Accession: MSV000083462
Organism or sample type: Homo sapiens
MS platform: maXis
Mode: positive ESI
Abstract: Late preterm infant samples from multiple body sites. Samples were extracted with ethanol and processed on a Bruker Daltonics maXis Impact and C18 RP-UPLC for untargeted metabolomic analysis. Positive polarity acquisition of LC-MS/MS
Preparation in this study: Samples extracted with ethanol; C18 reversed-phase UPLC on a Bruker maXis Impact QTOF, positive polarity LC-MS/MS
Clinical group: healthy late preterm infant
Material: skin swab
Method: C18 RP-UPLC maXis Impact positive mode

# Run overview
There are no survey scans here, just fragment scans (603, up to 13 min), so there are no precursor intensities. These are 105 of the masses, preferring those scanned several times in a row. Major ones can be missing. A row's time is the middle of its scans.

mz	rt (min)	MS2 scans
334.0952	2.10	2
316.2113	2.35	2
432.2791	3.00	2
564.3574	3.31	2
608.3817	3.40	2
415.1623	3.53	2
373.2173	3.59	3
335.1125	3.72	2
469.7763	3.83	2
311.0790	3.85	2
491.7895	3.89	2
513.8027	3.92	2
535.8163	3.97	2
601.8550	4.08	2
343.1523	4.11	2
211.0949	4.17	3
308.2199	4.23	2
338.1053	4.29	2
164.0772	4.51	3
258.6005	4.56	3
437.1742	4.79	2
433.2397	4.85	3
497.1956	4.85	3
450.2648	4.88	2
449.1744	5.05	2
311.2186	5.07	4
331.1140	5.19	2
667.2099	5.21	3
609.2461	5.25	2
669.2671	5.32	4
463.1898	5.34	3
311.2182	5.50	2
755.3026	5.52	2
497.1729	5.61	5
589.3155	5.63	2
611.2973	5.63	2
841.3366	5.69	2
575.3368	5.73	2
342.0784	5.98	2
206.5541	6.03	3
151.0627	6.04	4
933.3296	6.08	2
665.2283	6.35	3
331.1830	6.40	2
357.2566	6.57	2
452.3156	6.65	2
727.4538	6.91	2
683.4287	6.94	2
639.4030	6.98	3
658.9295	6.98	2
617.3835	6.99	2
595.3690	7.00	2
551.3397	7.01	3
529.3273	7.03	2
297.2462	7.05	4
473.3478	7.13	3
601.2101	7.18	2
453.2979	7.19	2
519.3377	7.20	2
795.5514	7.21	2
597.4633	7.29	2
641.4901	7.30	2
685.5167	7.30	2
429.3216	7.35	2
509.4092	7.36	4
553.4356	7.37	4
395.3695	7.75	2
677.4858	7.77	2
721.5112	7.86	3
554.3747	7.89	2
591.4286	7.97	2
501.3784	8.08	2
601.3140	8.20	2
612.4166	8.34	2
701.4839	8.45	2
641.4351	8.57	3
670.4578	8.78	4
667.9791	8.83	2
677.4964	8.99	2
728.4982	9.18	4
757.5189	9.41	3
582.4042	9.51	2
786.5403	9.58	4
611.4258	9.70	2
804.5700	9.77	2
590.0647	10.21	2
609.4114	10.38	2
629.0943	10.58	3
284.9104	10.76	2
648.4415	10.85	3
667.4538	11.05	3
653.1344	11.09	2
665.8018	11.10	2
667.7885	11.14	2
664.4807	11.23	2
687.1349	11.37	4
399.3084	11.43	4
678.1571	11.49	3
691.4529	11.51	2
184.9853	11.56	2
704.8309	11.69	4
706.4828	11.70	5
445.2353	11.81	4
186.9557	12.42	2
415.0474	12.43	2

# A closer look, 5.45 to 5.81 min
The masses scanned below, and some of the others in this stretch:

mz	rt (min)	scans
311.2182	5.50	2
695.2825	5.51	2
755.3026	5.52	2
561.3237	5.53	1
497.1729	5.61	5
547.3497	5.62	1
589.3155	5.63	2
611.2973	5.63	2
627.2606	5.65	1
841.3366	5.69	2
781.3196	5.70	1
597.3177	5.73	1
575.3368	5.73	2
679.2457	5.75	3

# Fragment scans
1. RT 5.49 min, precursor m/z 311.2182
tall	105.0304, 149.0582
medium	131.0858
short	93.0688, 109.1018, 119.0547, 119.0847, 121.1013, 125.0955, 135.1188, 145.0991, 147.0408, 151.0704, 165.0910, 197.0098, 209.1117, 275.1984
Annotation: Best ion formula, uncertain: C18H31O4+. This scan alone may not settle the call. Confidence 0.88.
Peak formulas, by exact mass: 93.0688 = C7H9+; 109.1018 = C8H13+; 119.0847 = C9H11+ loss of C9H20O4; 121.1013 = C9H13+ loss of C9H18O4; 125.0955 = C8H13O+ loss of C10H18O3; 131.0858 = C10H11+; 135.1188 = C10H15+ loss of C8H16O4; 149.0582 = C9H9O2+; 165.0910 = C10H13O2+ loss of C8H18O2; 275.1984 = C18H27O2+ loss of 2 H2O

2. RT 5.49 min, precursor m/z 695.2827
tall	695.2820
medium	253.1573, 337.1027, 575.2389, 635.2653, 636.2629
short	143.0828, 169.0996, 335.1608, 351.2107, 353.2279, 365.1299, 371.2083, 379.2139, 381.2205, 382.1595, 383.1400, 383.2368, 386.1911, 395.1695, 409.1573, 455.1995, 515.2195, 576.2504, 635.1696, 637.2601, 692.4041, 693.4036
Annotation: Best ion formula, uncertain: C32H48NaO15+. This scan alone may not settle the call. Confidence 0.82.
Peak formulas, by exact mass: 383.2368 = C19H36NaO6+; 409.1573 = C13H29O14+; 455.1995 = C24H32NaO7+; 635.2653 = C30H44NaO13+ loss of C2H4O2; 695.2820 = precursor

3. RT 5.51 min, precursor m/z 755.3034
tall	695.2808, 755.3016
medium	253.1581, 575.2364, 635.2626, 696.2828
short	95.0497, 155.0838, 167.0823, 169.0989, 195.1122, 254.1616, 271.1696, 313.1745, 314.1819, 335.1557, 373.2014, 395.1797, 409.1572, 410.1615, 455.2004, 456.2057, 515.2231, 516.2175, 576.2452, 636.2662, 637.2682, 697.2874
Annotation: Mass differences fit C2H4O2 to 695.2808, C6H12O6 to 575.2364.

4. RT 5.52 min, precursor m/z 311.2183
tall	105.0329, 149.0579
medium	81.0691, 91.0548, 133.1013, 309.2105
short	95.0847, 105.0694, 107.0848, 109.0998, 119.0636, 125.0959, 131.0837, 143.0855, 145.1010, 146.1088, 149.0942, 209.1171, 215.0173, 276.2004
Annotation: C18H31O4+; most likely C18H30O4 as [M+H]+. No structure assigned. Some main peaks are unassigned, so the spectrum may be mixed.

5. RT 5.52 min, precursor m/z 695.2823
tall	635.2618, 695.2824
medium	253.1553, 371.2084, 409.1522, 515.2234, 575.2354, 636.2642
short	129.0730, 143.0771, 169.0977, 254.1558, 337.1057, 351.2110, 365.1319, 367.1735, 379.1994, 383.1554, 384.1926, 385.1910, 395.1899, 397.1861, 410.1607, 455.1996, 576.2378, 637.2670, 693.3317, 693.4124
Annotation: Best ion formula, uncertain: C32H48NaO15+. This scan alone may not settle the call. Confidence 0.76.
Peak formulas, by exact mass: 253.1553 = C16H22NaO+; 379.1994 = C17H31O9+; 385.1910 = C19H29O8+; 455.1996 = C24H32NaO7+; 515.2234 = C26H36NaO9+ loss of C6H12O6; 635.2618 = C30H44NaO13+ loss of C2H4O2; 695.2824 = precursor

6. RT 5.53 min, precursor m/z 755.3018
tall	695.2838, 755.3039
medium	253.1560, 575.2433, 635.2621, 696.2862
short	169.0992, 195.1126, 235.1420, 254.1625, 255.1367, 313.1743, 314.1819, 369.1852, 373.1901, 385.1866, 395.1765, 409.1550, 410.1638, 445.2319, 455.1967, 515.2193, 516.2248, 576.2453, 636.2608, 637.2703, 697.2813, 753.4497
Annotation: Mass differences fit C2H4O2 to 695.2838, C6H12O6 to 575.2433. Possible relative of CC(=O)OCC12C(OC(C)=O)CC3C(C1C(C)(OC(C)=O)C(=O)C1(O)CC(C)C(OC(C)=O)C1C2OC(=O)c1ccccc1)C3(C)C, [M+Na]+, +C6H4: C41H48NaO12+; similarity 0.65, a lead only.

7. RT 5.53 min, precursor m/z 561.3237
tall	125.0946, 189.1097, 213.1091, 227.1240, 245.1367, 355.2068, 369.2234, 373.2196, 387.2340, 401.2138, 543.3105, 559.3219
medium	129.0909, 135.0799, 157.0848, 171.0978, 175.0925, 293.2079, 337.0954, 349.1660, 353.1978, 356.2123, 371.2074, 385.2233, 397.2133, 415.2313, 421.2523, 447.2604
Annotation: Best ion formula, uncertain: C28H49O11+. Confidence 0.76.
Peak formulas, by exact mass: 125.0946 = C8H13O+; 129.0909 = C7H13O2+; 135.0799 = C9H11O+; 157.0848 = C8H13O3+; 245.1367 = C12H21O5+; 353.1978 = C19H29O6+; 371.2074 = C19H31O7+ loss of C9H18O4; 373.2196 = C19H33O7+ loss of C9H16O4; 385.2233 = C20H33O7+ loss of C8H16O4; 387.2340 = C20H35O7+ loss of C8H14O4; 401.2138 = C20H33O8+ loss of C8H16O3; 415.2313 = C21H35O8+ loss of C7H14O3; 447.2604 = C22H39O9+ loss of C6H10O2

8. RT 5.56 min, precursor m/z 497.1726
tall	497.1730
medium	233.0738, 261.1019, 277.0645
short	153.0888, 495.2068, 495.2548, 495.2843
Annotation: Best ion formula, uncertain: C25H30NaO9+. This scan alone may not settle the call.

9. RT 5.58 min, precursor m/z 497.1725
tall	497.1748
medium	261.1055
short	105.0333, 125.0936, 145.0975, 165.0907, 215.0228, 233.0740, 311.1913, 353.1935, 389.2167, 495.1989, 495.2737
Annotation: Composition C25H30NaO9+; not identified further. This scan alone may not settle the call.

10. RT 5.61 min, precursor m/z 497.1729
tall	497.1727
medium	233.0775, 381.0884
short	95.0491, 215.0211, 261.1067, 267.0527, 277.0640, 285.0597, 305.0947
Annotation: C25H30NaO9+; most likely C25H30O9 as [M+Na]+. No structure assigned. Confidence 0.87. Class: Benzene and substituted derivatives.
Peak formulas, by exact mass: 95.0491 = C6H7O+; 215.0211 = C8H7O7+; 233.0775 = C11H14NaO4+; 267.0527 = C12H11O7+

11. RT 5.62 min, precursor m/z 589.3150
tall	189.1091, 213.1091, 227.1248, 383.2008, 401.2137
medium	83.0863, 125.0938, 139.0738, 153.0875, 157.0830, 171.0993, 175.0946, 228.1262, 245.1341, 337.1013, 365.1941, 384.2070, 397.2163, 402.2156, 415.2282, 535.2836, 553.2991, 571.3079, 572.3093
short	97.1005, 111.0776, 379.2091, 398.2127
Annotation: Best ion formula, uncertain: C29H49O12+. This ion alone may not settle the call. Some main peaks are unassigned, so the spectrum may be mixed.

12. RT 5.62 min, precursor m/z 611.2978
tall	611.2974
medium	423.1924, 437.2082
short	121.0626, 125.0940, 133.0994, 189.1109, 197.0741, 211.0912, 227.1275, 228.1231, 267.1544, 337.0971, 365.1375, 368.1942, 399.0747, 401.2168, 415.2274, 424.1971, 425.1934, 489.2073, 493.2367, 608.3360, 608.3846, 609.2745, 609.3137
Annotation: Best ion formula, uncertain: C29H48NaO12+. This scan alone may not settle the call.

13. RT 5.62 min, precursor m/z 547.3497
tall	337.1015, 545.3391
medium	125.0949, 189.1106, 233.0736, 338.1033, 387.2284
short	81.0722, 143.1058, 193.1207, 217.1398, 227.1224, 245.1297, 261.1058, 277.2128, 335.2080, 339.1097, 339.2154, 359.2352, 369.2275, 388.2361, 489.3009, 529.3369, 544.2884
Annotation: Best ion formula, uncertain: C28H51O10+. This scan alone may not settle the call. Some main peaks are unassigned, so the spectrum may be mixed.

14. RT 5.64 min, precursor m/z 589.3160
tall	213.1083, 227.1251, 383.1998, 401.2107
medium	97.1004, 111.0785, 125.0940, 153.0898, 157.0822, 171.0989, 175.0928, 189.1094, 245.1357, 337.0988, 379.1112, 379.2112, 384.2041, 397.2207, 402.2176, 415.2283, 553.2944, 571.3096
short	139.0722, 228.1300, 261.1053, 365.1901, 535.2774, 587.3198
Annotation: Mass differences fit H2O to 571.3096, 2 H2O to 553.2944. By mass alone: 97.1004 C7H13+.

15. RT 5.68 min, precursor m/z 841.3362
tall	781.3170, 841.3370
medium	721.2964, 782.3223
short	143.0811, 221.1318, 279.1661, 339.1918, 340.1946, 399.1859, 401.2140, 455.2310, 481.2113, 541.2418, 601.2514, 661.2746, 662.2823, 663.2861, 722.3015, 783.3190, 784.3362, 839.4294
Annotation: Mass differences fit C2H4O2 to 781.3170, C6H12O6 to 661.2746.

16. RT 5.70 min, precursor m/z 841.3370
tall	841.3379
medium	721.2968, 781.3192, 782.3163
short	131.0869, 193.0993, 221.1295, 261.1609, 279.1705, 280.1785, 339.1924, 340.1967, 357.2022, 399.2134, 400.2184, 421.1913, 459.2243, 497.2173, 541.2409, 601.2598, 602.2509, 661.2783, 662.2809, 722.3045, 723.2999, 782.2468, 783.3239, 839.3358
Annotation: Mass differences fit C2H4O2 to 781.3192, C6H12O6 to 661.2783.

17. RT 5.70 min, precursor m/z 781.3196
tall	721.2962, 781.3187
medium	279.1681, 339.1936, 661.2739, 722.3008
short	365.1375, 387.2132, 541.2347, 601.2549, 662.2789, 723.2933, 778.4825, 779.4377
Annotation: Best ion formula, uncertain: C36H54NaO17+. This scan alone may not settle the call.

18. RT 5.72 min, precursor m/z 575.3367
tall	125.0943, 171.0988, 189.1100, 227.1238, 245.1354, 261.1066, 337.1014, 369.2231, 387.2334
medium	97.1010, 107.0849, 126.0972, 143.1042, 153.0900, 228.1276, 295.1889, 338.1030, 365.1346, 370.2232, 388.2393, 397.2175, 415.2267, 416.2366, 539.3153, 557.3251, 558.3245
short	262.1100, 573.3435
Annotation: Mass differences fit H2O to 557.3251, 2 H2O to 539.3153. By mass alone: 97.1010 C7H13+.

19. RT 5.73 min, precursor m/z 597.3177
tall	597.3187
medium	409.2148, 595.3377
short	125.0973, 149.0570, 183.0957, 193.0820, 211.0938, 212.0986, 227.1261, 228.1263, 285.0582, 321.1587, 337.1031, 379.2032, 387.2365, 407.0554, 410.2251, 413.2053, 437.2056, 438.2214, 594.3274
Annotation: Best ion formula, uncertain: C29H50NaO11+. This scan alone may not settle the call.

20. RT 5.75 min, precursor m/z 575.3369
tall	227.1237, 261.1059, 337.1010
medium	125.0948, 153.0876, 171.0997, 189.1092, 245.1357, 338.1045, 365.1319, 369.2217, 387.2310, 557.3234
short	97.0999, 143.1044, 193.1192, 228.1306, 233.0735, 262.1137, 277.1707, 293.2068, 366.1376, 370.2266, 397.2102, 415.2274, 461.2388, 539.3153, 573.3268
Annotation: By mass alone: 97.0999 C7H13+.

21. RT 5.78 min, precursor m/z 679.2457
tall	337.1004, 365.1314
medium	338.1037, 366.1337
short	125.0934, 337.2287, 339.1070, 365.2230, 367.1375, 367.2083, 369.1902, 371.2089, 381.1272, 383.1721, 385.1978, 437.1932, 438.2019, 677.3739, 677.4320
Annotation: No confident match or formula.

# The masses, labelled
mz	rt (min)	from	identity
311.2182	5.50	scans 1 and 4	probably C18H30O4 [M+H]+ (the spectrum may be mixed)
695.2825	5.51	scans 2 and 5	tentatively C32H48NaO15+
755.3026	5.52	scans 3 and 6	unlabelled
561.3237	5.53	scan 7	tentatively C28H49O11+
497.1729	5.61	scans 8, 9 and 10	probably C25H30O9 [M+Na]+
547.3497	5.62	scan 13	tentatively C28H51O10+ (the spectrum may be mixed)
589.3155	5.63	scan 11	tentatively C29H49O12+ (the spectrum may be mixed)
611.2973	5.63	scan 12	tentatively C29H48NaO12+
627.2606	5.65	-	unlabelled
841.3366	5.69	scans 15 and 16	unlabelled
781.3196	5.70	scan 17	tentatively C36H54NaO17+
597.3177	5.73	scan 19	tentatively C29H50NaO11+
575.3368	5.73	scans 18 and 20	unlabelled
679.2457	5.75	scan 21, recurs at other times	unlabelled (perhaps background, or a peak's tail)